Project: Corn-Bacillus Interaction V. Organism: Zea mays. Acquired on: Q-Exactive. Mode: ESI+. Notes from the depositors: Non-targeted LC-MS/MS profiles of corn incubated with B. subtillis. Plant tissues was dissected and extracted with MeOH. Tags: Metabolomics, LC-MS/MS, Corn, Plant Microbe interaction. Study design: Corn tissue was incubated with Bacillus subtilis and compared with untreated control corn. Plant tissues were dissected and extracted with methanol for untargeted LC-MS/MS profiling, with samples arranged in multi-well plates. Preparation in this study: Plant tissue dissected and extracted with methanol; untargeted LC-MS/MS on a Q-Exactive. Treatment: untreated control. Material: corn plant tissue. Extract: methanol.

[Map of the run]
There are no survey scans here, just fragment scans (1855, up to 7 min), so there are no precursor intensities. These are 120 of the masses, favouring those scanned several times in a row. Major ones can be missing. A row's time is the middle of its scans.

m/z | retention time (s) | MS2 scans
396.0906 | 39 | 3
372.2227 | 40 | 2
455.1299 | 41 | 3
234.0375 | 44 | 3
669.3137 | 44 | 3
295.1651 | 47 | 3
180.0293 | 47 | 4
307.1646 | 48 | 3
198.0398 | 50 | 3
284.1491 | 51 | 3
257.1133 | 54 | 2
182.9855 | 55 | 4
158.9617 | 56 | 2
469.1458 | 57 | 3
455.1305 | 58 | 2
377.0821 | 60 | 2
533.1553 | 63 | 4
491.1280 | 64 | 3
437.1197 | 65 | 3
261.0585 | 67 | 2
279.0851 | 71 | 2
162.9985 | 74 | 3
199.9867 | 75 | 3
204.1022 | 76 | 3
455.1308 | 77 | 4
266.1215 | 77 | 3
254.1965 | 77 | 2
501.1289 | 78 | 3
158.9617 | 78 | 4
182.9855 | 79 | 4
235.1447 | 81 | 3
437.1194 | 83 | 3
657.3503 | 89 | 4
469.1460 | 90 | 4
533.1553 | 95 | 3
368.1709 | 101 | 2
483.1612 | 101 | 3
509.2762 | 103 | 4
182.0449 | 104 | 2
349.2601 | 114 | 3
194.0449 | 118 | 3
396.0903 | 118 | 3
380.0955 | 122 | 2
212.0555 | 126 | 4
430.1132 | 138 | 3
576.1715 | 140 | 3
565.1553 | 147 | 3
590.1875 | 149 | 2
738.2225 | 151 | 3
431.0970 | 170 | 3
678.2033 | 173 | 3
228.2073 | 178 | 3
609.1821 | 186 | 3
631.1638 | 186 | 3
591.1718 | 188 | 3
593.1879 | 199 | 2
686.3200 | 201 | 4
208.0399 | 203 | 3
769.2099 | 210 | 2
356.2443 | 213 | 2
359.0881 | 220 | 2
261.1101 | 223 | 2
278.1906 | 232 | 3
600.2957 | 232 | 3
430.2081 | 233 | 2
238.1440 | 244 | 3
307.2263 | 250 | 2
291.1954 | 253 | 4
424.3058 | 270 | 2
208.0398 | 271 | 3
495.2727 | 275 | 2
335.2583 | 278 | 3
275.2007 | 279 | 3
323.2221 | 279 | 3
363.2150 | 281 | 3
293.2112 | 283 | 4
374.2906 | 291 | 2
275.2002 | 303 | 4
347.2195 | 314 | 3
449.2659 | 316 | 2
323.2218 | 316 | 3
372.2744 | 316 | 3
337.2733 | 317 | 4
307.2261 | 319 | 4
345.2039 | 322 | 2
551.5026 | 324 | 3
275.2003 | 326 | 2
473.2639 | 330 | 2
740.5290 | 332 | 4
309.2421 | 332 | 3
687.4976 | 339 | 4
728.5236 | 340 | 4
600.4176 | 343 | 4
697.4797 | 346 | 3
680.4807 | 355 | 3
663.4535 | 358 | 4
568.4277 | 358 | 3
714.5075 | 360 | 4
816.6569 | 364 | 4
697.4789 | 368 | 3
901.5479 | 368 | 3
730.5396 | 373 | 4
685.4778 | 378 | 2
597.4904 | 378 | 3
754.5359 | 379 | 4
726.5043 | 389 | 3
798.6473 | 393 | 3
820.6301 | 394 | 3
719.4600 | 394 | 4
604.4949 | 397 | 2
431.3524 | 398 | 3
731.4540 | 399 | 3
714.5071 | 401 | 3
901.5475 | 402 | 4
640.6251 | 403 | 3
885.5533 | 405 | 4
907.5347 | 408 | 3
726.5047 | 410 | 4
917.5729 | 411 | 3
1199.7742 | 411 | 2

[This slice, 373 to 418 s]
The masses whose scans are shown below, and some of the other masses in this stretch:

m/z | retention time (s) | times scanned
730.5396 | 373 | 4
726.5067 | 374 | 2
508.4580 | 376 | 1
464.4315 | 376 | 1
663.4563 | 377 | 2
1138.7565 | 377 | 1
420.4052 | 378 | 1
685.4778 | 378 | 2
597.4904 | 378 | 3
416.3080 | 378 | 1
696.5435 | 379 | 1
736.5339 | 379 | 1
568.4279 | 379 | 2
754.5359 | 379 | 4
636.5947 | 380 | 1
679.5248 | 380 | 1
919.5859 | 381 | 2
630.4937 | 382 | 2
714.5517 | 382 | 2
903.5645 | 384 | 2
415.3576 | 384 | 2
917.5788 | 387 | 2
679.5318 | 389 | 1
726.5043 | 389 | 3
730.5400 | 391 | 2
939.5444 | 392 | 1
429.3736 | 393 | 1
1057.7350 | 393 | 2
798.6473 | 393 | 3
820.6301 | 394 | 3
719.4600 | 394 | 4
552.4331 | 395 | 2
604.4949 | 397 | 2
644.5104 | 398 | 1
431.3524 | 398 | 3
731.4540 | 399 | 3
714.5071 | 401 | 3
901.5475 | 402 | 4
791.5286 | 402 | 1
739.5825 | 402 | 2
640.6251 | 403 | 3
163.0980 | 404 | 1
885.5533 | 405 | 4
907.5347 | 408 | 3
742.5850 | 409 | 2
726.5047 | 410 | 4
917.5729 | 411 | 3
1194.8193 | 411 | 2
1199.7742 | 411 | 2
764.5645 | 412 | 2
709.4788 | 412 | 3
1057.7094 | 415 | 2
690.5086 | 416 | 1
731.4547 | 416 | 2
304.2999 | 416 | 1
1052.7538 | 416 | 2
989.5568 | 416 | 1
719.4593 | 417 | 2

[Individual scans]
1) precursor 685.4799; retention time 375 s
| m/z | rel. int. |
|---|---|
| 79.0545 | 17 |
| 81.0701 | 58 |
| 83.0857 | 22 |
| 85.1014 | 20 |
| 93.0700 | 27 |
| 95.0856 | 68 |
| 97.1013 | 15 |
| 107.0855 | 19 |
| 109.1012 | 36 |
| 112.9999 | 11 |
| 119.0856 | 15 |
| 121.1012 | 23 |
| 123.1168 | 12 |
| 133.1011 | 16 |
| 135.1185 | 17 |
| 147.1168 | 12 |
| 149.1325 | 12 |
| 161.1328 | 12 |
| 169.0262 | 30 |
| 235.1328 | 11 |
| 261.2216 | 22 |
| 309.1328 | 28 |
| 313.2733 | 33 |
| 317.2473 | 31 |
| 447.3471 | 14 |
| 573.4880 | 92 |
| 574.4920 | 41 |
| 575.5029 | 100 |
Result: [M+H]+ of C38H69O8P; a weak lead is CCC=CCC=CCC=CCCCCCCCC(=O)OC(COC(=O)CCCCCCCCCCCCCCC)COP(=O)(O)OC or something close to it.
Assigned peaks:
  79.0545 C6H7+
  81.0701 C6H9+
  83.0857 C6H11+
  85.1014 C6H13+
  93.0700 C7H9+
  95.0856 C7H11+
  97.1013 C7H13+
  107.0855 C8H11+
  109.1012 C8H13+
  112.9999 CH6O4P+
  119.0856 C9H11+
  121.1012 C9H13+
  123.1168 C9H15+
  133.1011 C10H13+
  147.1168 C11H15+
  149.1325 C11H17+
  161.1328 C12H17+
  169.0262 C4H10O5P+
  235.1328 C14H19O3+
  261.2216 C18H29O+
  313.2733 C19H37O3+
  317.2473 C21H33O2+
  447.3471 C28H47O4+
  573.4880 C37H65O4+
  575.5029 C37H67O4+

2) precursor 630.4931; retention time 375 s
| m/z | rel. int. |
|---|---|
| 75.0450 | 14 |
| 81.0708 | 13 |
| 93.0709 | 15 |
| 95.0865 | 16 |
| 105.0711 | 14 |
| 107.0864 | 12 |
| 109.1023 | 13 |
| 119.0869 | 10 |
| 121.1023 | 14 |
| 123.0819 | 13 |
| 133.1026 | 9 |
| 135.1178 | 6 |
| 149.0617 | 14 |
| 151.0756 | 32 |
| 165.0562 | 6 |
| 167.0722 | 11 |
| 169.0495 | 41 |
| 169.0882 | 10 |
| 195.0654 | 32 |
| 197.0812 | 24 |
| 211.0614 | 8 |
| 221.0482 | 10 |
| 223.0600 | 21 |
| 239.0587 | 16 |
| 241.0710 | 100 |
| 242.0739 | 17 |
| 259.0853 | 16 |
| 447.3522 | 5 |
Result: Best ion formula, uncertain: C35H68NO8+. Another ion of the same compound would help confirm this.
Assigned peaks:
  75.0450 C3H7O2+
  81.0708 C6H9+
  93.0709 C7H9+
  95.0865 C7H11+
  107.0864 C8H11+
  135.1178 C10H15+
  151.0756 C9H11O2+
  167.0722 C12H9N+•
  169.0495 C8H9O4+
  169.0882 C12H11N+•
  195.0654 C10H11O4+
  197.0812 C10H13O4+
  223.0600 C11H11O5+
  241.0710 C11H13O6+

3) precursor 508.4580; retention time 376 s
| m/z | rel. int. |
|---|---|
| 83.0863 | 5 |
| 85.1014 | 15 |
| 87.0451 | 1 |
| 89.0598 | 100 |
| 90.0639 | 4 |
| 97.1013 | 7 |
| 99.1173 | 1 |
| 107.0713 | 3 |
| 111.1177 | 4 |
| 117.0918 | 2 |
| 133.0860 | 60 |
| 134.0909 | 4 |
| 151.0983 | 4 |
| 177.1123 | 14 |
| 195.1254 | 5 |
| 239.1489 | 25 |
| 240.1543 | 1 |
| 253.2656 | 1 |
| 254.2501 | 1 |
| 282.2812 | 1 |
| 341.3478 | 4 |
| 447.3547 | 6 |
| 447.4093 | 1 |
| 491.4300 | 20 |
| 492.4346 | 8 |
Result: [M+NH4]+ of C28H58O6; a weak lead is 2-[2-[2-[2-(2-octadecoxyethoxy)ethoxy]ethoxy]ethoxy]ethanol, CCCCCCCCCCCCCCCCCCOCCOCCOCCOCCOCCO or something close to it. Likely class: Organooxygen compounds.
Assigned peaks:
  83.0863 C6H11+
  85.1014 C6H13+
  97.1013 C7H13+
  239.1489 C10H23O6+
  491.4300 C28H59O6+ (loss of NH3)

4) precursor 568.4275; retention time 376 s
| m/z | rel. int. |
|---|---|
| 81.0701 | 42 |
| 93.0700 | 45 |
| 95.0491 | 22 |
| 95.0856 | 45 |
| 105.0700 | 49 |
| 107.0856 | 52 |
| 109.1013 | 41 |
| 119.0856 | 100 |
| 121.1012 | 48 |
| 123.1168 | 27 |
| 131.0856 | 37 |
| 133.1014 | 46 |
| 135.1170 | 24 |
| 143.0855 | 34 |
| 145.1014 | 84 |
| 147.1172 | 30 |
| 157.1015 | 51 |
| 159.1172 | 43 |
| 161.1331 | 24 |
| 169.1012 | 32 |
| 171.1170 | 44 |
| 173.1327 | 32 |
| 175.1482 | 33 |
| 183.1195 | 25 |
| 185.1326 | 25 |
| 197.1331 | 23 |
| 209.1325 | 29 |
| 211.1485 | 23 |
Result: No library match. Tentative formulas, best first: C36H59NO2P+, score 0.15. Small ions: 173.1327 C13H17+, 171.1170 C13H15+, 169.1012 C13H13+, 161.1331 C12H17+, 159.1172 C12H15+, 157.1015 C12H13+, 147.1172 C11H15+, 145.1014 C11H13+, 143.0855 C11H11+, 135.1170 C10H15+, 133.1014 C10H13+, 131.0856 C10H11+, 123.1168 C9H15+, 121.1012 C9H13+, 119.0856 C9H11+, 109.1013 C8H13+, 107.0856 C8H11+, 105.0700 C8H9+, 95.0856 C7H11+, 95.0491 C6H7O+, 93.0700 C7H9+, 81.0701 C6H9+.

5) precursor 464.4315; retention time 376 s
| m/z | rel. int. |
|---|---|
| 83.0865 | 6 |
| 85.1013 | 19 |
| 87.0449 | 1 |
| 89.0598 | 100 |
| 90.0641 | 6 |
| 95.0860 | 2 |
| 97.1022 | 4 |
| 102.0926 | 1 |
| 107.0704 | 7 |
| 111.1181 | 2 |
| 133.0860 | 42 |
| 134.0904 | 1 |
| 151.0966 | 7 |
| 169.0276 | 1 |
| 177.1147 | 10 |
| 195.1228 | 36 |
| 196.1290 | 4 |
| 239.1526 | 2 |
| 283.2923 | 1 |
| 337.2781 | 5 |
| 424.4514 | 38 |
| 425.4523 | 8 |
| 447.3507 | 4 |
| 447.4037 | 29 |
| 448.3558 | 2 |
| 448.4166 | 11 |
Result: [M+NH4]+ of C26H54O5; a weak lead is 2-[2-[2-(2-octadecoxyethoxy)ethoxy]ethoxy]ethanol, CCCCCCCCCCCCCCCCCCOCCOCCOCCOCCO or something close to it. Likely class: Organooxygen compounds.
Assigned peaks:
  83.0865 C6H11+
  85.1013 C6H13+
  107.0704 C4H11O3+
  151.0966 C6H15O4+
  195.1228 C8H19O5+
  447.4037 C26H55O5+ (loss of NH3)

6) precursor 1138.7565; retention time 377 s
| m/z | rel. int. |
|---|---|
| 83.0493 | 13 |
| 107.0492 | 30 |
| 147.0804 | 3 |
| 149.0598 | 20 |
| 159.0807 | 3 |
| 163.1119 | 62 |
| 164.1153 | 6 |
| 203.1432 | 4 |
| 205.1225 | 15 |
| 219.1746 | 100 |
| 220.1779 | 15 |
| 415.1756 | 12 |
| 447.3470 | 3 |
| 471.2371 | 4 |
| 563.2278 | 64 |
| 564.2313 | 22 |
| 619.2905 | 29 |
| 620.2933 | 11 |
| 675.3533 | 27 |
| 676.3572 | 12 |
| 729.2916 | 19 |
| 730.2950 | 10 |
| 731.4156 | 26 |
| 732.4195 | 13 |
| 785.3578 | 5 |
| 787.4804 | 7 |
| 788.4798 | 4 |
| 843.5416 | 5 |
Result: Best ion formula, uncertain: C69H104NO12+.
Assigned peaks:
  83.0493 C5H7O+
  107.0492 C7H7O+
  149.0598 C9H9O2+
  163.1119 C11H15O+
  203.1432 C14H19O+
  205.1225 C13H17O2+
  219.1746 C15H23O+
  415.1756 C23H27O7+
  471.2371 C27H35O7+
  675.3533 C40H51O9+
  729.2916 C41H45O12+
  731.4156 C44H59O9+
  787.4804 C48H67O9+
  843.5416 C52H75O9+
Possible structures for C69H100O12 [M+NH4]+ (probability):
  0.11 CC(C)(C)c1cc(CCC(=O)OC(OC(=O)CCc2cc(C(C)(C)C)c(O)c(C(C)(C)C)c2)(OC(=O)CCc2cc(C(C)(C)C)c(O)c(C(C)(C)C)c2)OC(=O)CCc2cc(C(C)(C)C)c(O)c(C(C)(C)C)c2)cc(C(C)(C)C)c1O
  0.09 CC(C)(C)c1cc(CCC(=O)OCC(COC(=O)CCc2cc(C(C)(C)C)c(O)c(C(C)(C)C)c2)(COC(=O)CCc2cc(C(C)(C)C)c(O)c(C(C)(C)C)c2)COC(=O)CCc2cc(C(C)(C)C)c(O)c(C(C)(C)C)c2)ccc1O
  0.80 something else

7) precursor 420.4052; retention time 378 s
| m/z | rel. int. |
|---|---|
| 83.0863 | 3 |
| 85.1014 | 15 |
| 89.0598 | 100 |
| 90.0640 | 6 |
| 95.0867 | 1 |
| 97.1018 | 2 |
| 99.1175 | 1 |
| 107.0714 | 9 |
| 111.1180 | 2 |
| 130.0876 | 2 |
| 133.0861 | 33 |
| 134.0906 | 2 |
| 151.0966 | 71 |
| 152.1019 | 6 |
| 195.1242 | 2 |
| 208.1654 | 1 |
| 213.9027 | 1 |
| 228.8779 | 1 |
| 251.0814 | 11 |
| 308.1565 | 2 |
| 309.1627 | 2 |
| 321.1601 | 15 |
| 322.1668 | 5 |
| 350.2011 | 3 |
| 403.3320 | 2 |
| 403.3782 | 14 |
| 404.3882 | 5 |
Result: [M+NH4]+ of C24H50O4; a weak lead is 2-[2-(2-octadecoxyethoxy)ethoxy]ethanol, CCCCCCCCCCCCCCCCCCOCCOCCOCCO or something close to it. Likely class: Organooxygen compounds.
Assigned peaks:
  85.1014 C6H13+
  151.0966 C6H15O4+
  403.3782 C24H51O4+ (loss of NH3)

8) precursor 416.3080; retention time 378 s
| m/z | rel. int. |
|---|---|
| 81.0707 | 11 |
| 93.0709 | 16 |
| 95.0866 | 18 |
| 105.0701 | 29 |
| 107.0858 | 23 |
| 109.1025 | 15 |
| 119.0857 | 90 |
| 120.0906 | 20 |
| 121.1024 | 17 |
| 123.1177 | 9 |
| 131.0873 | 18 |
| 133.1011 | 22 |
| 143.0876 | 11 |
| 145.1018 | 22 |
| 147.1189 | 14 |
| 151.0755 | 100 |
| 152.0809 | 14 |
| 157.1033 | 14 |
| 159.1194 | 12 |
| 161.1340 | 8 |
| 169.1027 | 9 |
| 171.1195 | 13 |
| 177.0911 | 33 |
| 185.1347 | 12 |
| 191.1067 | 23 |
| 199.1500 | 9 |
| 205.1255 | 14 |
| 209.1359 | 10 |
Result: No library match. Formula: undetermined. Small ions: 145.1018 C11H13+, 133.1011 C10H13+, 119.0857 C9H11+, 107.0858 C8H11+, 105.0701 C8H9+.

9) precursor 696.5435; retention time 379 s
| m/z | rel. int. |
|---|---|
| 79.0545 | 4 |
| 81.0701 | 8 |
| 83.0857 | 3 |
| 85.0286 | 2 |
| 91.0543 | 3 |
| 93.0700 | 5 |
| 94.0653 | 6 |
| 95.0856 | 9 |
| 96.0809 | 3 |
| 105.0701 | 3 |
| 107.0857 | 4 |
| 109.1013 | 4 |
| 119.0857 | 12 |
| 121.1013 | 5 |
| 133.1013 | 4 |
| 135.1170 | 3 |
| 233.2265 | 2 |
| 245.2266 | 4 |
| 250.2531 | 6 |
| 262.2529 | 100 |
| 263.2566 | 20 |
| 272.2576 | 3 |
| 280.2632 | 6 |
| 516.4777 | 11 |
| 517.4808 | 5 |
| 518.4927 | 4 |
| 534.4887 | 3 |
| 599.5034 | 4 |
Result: A weak lead: HexCer 34:3;O2, C40H73NO8, [M+H]+.
Assigned peaks:
  81.0701 C6H9+
  93.0700 C7H9+
  94.0653 C6H8N+
  95.0856 C7H11+
  107.0857 C8H11+
  119.0857 C9H11+
  121.1013 C9H13+
  133.1013 C10H13+
  250.2531 C17H32N+
  262.2529 C18H32N+
  280.2632 C18H34NO+
  516.4777 C34H62NO2+
  518.4927 C34H64NO2+

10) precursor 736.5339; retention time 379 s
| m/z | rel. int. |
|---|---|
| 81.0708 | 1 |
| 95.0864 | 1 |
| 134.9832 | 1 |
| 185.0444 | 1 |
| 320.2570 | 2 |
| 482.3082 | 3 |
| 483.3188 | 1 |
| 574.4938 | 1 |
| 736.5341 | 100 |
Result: Best ion formula, uncertain: C40H75NNaO9+.
Assigned peaks:
  81.0708 C6H9+
  95.0864 C7H11+
  185.0444 C8H9O5+
  320.2570 C18H35NNaO2+
  482.3082 C24H45NNaO7+
  736.5341 C40H75NNaO9+ (precursor)

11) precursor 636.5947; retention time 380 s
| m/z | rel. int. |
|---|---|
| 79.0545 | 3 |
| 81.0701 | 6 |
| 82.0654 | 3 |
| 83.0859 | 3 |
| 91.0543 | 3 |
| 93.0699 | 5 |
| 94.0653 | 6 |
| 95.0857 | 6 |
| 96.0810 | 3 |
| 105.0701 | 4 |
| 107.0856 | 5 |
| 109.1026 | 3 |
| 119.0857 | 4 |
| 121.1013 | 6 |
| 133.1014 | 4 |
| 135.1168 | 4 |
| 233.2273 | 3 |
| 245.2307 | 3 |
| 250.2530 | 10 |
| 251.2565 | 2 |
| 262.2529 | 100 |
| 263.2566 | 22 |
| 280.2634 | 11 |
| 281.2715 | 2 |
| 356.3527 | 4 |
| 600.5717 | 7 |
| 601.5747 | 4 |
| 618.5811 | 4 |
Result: A weak lead: Cer 40:2;O3, C40H77NO4, [M+H]+.
Assigned peaks:
  81.0701 C6H9+
  93.0699 C7H9+
  94.0653 C6H8N+
  95.0857 C7H11+
  105.0701 C8H9+
  107.0856 C8H11+
  119.0857 C9H11+
  121.1013 C9H13+
  250.2530 C17H32N+
  262.2529 C18H32N+
  280.2634 C18H34NO+
  600.5717 C40H74NO2+ (loss of 2 H2O)
  618.5811 C40H76NO3+ (loss of H2O)

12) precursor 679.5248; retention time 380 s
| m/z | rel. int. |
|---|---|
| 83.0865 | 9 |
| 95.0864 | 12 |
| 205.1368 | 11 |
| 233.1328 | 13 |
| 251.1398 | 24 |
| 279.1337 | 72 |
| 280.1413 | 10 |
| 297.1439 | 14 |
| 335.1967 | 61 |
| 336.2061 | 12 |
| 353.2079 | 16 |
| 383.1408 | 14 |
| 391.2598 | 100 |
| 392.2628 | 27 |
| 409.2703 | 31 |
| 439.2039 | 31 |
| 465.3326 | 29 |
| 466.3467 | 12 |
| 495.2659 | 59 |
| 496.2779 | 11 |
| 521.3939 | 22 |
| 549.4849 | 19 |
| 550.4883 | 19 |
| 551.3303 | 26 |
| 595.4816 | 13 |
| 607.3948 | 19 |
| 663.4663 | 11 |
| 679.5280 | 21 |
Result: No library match. Tentative formulas, best first: C39H71N2O7+, score 0.08.

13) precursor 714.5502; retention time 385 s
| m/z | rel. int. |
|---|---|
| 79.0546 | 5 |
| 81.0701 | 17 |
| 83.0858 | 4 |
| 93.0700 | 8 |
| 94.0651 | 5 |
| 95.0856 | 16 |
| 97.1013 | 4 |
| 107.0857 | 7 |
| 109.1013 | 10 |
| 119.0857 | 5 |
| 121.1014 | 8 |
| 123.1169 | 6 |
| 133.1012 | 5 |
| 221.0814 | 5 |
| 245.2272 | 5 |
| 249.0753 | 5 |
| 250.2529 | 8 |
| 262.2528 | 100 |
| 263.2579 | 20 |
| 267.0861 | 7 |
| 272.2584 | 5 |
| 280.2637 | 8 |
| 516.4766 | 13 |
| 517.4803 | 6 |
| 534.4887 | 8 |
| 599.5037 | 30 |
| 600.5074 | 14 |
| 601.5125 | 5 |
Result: A weak lead: HexCer 34:2;O3, C40H75NO9, [M+H]+.
Assigned peaks:
  79.0546 C6H7+
  81.0701 C6H9+
  83.0858 C6H11+
  93.0700 C7H9+
  94.0651 C6H8N+
  95.0856 C7H11+
  97.1013 C7H13+
  107.0857 C8H11+
  109.1013 C8H13+
  119.0857 C9H11+
  121.1014 C9H13+
  123.1169 C9H15+
  133.1012 C10H13+
  221.0814 C12H13O4+
  245.2272 C18H29+
  249.0753 C13H13O5+
  250.2529 C17H32N+
  262.2528 C18H32N+
  267.0861 C13H15O6+
  272.2584 C16H34NO2+
  280.2637 C18H34NO+
  516.4766 C34H62NO2+
  534.4887 C34H64NO3+
  599.5037 C39H67O4+

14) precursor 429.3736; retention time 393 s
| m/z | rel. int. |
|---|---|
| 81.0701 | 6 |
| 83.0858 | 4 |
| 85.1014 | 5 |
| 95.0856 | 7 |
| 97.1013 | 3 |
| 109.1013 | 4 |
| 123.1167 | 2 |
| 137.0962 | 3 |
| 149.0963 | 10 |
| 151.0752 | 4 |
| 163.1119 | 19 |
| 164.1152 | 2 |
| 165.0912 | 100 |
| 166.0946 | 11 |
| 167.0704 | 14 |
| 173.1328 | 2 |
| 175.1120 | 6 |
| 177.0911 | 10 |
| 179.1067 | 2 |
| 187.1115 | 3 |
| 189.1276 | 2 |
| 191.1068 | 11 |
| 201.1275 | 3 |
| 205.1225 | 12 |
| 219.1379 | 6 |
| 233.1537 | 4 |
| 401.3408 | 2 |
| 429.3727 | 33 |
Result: Composition C29H49O2+; not identified further. Likely class: Prenol lipids.
Assigned peaks:
  81.0701 C6H9+
  85.1014 C6H13+
  95.0856 C7H11+
  109.1013 C8H13+
  149.0963 C10H13O+
  163.1119 C11H15O+
  165.0912 C10H13O2+
  175.1120 C12H15O+
  177.0911 C11H13O2+
  191.1068 C12H15O2+
  205.1225 C13H17O2+
  219.1379 C14H19O2+
  429.3727 C29H49O2+ (precursor)

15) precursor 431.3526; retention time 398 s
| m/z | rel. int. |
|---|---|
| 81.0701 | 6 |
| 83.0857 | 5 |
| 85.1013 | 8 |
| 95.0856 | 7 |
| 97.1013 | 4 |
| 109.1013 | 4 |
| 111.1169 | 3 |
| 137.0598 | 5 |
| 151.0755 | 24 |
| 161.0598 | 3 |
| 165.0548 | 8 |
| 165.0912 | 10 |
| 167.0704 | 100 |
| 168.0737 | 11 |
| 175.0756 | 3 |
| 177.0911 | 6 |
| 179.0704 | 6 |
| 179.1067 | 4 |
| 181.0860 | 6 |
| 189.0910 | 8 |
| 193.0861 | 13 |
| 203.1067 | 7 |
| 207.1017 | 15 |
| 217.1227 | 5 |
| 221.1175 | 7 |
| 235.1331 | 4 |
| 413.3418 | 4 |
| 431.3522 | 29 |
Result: Composition C28H47O3+; not identified further.
Assigned peaks:
  81.0701 C6H9+
  83.0857 C6H11+
  85.1013 C6H13+
  95.0856 C7H11+
  97.1013 C7H13+
  137.0598 C8H9O2+
  151.0755 C9H11O2+
  165.0548 C9H9O3+
  165.0912 C10H13O2+
  167.0704 C9H11O3+
  177.0911 C11H13O2+
  179.0704 C10H11O3+
  181.0860 C10H13O3+
  189.0910 C12H13O2+
  193.0861 C11H13O3+
  203.1067 C13H15O2+
  207.1017 C12H15O3+
  217.1227 C14H17O2+
  221.1175 C13H17O3+
  431.3522 C28H47O3+ (precursor)

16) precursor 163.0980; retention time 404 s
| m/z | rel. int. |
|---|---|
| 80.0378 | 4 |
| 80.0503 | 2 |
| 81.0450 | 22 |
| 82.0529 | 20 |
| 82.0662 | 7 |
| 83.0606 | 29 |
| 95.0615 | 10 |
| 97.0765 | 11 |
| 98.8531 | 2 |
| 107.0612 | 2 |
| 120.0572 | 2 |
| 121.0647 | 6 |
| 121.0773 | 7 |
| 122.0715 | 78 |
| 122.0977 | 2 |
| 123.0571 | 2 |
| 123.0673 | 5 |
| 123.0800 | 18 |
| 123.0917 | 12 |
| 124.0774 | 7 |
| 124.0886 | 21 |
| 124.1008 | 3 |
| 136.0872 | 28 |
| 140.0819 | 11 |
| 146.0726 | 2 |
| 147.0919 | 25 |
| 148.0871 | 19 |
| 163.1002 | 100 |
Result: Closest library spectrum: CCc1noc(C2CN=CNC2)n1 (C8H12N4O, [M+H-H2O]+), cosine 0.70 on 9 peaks; too weak to name it. Tentative formulas, best first: C8H11N4+, score 0.75. Under C8H11N4+: fragments: 136.0872 C7H10N3+, 123.0917 C7H11N2+, 123.0673 C5H7N4+, 122.0715 C6H8N3+, 97.0765 C5H9N2+, 83.0606 C4H7N2+, 82.0662 C5H8N+, 81.0450 C4H5N2+. Precursor loses HCN to 136.0872.

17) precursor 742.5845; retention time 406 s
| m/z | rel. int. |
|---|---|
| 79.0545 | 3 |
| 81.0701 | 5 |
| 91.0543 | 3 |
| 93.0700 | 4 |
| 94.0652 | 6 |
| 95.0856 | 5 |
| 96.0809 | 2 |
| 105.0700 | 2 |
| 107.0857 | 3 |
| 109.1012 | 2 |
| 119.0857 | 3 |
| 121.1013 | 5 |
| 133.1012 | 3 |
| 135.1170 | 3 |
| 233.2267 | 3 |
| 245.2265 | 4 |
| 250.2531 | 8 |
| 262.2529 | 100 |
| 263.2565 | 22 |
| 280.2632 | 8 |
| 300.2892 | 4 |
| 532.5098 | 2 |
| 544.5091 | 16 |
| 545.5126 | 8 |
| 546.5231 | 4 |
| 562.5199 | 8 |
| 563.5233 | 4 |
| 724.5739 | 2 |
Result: [M+H]+ of HexCer 36:2;O3, C42H79NO9.
Assigned peaks:
  81.0701 C6H9+
  93.0700 C7H9+
  94.0652 C6H8N+
  95.0856 C7H11+
  121.1013 C9H13+
  245.2265 C18H29+
  250.2531 C17H32N+
  262.2529 C18H32N+
  280.2632 C18H34NO+
  544.5091 C36H66NO2+
  545.5126 C33H69O5+
  546.5231 C36H68NO2+
  562.5199 C36H68NO3+

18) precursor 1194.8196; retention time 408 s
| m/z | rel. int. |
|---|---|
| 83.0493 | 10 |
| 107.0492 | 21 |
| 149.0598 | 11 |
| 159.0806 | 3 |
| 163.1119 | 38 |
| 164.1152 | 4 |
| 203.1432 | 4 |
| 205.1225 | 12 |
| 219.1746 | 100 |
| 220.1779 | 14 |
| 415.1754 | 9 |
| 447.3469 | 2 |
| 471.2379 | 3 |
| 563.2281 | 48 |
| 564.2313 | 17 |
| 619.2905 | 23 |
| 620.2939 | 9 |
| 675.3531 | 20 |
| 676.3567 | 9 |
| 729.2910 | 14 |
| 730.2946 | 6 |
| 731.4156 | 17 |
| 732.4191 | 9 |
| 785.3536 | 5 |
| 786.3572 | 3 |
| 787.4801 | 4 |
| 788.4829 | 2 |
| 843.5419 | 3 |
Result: Likely Antioxidant 1010, CC(C)(C)c1cc(CCC(=O)OCC(COC(=O)CCc2cc(C(C)(C)C)c(O)c(C(C)(C)C)c2)(COC(=O)CCc2cc(C(C)(C)C)c(O)c(C(C)(C)C)c2)COC(=O)CCc2cc(C(C)(C)C)c(O)c(C(C)(C)C)c2)cc(C(C)(C)C)c1O (C73H108O12, [M+NH4]+).
Assigned peaks:
  83.0493 C5H7O+
  107.0492 C7H7O+ hydroxybenzyl
  149.0598 C9H9O2+
  163.1119 C11H15O+
  203.1432 C14H19O+
  205.1225 C13H17O2+
  219.1746 C15H23O+ (piece *Cc1cc(C(C)(C)C)c(O)c(C(C)(C)C)c1)
  415.1754 C23H27O7+
  675.3531 C40H51O9+
  729.2910 C41H45O12+
  731.4156 C44H59O9+
  785.3536 C45H53O12+
  787.4801 C48H67O9+
Possible structures for C73H108O12 [M+NH4]+ (probability):
  0.84 Antioxidant 1010, CC(C)(C)c1cc(CCC(=O)OCC(COC(=O)CCc2cc(C(C)(C)C)c(O)c(C(C)(C)C)c2)(COC(=O)CCc2cc(C(C)(C)C)c(O)c(C(C)(C)C)c2)COC(=O)CCc2cc(C(C)(C)C)c(O)c(C(C)(C)C)c2)cc(C(C)(C)C)c1O
  0.16 something else

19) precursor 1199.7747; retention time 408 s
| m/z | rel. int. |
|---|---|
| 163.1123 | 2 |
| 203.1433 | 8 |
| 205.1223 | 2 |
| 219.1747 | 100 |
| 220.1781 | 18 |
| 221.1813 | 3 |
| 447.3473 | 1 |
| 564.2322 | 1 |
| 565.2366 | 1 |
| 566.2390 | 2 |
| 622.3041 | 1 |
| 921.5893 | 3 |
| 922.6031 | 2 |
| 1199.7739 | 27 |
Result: Comes out with scan 18, and the two masses fit one molecule, C73H108O12, as [M+NH4]+ there and [M+Na]+ here. C73H108O12, seen as [M+Na]+; assigned to Antioxidant 1010, CC(C)(C)c1cc(CCC(=O)OCC(COC(=O)CCc2cc(C(C)(C)C)c(O)c(C(C)(C)C)c2)(COC(=O)CCc2cc(C(C)(C)C)c(O)c(C(C)(C)C)c2)COC(=O)CCc2cc(C(C)(C)C)c(O)c(C(C)(C)C)c2)cc(C(C)(C)C)c1O.
Assigned peaks:
  203.1433 C14H19O+
  219.1747 C15H23O+ (piece *Cc1cc(C(C)(C)C)c(O)c(C(C)(C)C)c1)
  1199.7739 C73H108NaO12+ (precursor)
Possible structures for C73H108O12 [M+Na]+ (probability):
  0.95 Antioxidant 1010, CC(C)(C)c1cc(CCC(=O)OCC(COC(=O)CCc2cc(C(C)(C)C)c(O)c(C(C)(C)C)c2)(COC(=O)CCc2cc(C(C)(C)C)c(O)c(C(C)(C)C)c2)COC(=O)CCc2cc(C(C)(C)C)c(O)c(C(C)(C)C)c2)cc(C(C)(C)C)c1O
  0.05 something else

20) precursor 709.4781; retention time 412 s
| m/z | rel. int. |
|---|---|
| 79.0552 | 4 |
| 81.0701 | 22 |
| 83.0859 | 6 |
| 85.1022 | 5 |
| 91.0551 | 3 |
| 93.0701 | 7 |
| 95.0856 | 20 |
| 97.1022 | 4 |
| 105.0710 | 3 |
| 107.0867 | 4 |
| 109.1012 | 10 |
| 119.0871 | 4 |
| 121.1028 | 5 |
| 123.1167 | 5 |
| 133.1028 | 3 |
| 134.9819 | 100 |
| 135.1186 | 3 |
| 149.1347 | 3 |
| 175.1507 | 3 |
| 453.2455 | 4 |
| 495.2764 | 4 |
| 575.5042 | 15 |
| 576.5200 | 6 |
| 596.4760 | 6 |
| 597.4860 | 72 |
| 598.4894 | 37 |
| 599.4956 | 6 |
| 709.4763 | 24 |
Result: Likely formula C38H71O8P ([M+Na]+, ion C38H71NaO8P+). Likely class: Glycerophospholipids.
Assigned peaks:
  81.0701 C6H9+
  83.0859 C6H11+
  93.0701 C7H9+
  95.0856 C7H11+
  97.1022 C7H13+
  109.1012 C8H13+
  123.1167 C9H15+
  134.9819 CH5NaO4P+
  575.5042 C37H67O4+
  709.4763 C38H71NaO8P+ (precursor)

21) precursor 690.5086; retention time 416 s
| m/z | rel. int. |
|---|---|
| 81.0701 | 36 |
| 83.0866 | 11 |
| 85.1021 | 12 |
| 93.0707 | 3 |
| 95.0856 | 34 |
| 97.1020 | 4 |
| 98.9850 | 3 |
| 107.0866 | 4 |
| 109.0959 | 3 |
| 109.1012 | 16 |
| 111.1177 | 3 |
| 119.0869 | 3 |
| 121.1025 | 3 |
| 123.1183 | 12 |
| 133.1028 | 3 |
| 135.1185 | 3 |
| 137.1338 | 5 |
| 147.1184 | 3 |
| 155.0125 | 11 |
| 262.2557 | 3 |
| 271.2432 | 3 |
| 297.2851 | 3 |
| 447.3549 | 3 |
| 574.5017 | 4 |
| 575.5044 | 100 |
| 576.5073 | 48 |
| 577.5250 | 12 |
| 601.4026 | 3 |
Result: Composition C37H73NO8P+; not identified further. Likely class: Glycerophospholipids.
Assigned peaks:
  81.0701 C6H9+
  85.1021 C6H13+
  95.0856 C7H11+
  97.1020 C7H13+
  109.1012 C8H13+

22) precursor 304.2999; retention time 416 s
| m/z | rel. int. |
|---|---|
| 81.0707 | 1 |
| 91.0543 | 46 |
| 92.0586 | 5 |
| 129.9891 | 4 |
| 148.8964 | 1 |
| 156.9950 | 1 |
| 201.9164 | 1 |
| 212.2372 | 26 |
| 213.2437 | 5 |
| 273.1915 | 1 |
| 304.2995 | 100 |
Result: Benzododecinium, CCCCCCCCCCCC[N+](C)(C)Cc1ccccc1 or a close isomer (C21H38N, [M]+). Likely class: Benzene and substituted derivatives.
Assigned peaks:
  91.0543 C7H7+
  212.2372 C14H30N+ (loss of C7H8)
  304.2995 C21H38N+ (precursor)

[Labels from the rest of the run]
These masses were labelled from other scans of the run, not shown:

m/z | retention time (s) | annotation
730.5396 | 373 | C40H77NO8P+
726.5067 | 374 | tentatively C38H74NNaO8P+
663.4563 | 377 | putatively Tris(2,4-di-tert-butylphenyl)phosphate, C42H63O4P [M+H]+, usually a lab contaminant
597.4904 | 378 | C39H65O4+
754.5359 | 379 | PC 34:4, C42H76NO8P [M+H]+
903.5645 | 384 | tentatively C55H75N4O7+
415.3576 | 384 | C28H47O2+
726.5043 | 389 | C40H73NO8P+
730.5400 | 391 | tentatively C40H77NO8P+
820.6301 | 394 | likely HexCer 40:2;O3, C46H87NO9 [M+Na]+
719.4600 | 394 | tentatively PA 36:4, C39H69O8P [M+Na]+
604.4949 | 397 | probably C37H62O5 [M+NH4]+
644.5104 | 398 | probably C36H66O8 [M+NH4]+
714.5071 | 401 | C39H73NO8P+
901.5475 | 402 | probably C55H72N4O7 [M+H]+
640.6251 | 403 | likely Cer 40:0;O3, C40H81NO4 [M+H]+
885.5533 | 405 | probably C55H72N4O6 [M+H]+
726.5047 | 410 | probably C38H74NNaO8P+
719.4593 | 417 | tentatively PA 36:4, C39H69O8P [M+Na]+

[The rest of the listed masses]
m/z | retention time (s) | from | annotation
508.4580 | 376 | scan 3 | tentatively 2-[2-[2-[2-(2-octadecoxyethoxy)ethoxy]ethoxy]ethoxy]ethanol or an isomer, C28H58O6 [M+NH4]+, usually a lab contaminant
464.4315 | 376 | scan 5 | tentatively 2-[2-[2-(2-octadecoxyethoxy)ethoxy]ethoxy]ethanol or an isomer, C26H54O5 [M+NH4]+, usually a lab contaminant
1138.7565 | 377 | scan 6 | tentatively C69H104NO12+
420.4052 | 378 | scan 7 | tentatively 2-[2-(2-octadecoxyethoxy)ethoxy]ethanol or an isomer, C24H50O4 [M+NH4]+, usually a lab contaminant
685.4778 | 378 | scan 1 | tentatively CCC=CCC=CCC=CCCCCCCCC(=O)OC(COC(=O)CCCCCCCCCCCCCCC)COP(=O)(O)OC or an isomer, C38H69O8P [M+H]+
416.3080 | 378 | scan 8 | unknown
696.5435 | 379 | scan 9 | tentatively HexCer 34:3;O2, C40H73NO8 [M+H]+
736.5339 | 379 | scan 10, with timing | probably [M+Na]+ of the molecule that gives 714.5517 (tentatively HexCer 34:2;O3)
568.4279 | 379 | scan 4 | unknown
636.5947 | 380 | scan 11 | tentatively Cer 40:2;O3, C40H77NO4 [M+H]+
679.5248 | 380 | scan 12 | unknown
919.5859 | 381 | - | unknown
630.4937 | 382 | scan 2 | tentatively C35H68NO8+
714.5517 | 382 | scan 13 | tentatively HexCer 34:2;O3, C40H75NO9 [M+H]+
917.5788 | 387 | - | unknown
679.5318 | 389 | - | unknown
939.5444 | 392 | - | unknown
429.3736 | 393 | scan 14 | C29H49O2+
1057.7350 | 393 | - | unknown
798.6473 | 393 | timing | probably [M+H]+ of the molecule that gives 820.6301 (likely HexCer 40:2;O3)
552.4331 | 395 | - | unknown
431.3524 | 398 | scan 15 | C28H47O3+
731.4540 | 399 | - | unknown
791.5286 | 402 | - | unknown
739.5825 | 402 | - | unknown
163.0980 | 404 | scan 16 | unknown
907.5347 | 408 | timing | probably [M+Na]+ of the molecule that gives 885.5533 (C55H72N4O6)
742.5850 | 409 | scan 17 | HexCer 36:2;O3, C42H79NO9 [M+H]+
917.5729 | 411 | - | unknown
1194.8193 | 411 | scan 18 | likely Antioxidant 1010, C73H108O12 [M+NH4]+, usually a lab contaminant
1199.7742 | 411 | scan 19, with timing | probably [M+Na]+ of the molecule that gives 1194.8193 (likely Antioxidant 1010), usually a lab contaminant
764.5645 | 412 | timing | probably [M+Na]+ of the molecule that gives 742.5850 (HexCer 36:2;O3)
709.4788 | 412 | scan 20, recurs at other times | probably C38H71O8P [M+Na]+ (perhaps background, or a peak's tail)
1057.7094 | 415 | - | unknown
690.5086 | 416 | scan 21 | C37H73NO8P+
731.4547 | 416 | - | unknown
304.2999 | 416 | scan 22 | Benzododecinium or an isomer, C21H38N [M]+, usually a lab contaminant
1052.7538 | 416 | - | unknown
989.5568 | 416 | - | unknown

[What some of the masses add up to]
- At 382 s, 2 masses probably come from one molecule, tentatively HexCer 34:2;O3 (C40H75NO9): 714.5517 [M+H]+ and 736.5339 [M+Na]+.
- At 394 s, 2 masses probably come from one molecule, likely HexCer 40:2;O3 (C46H87NO9): 820.6301 [M+Na]+ and 798.6473 [M+H]+.
- At 405 s, 2 masses probably come from one molecule, C55H72N4O6: 885.5533 [M+H]+ and 907.5347 [M+Na]+.
- At 409 s, 2 masses probably come from one molecule, HexCer 36:2;O3 (C42H79NO9): 742.5850 [M+H]+ and 764.5645 [M+Na]+.
- At 411 s, 2 masses probably come from one molecule, likely Antioxidant 1010 (C73H108O12), usually a lab contaminant: 1194.8193 [M+NH4]+ and 1199.7742 [M+Na]+.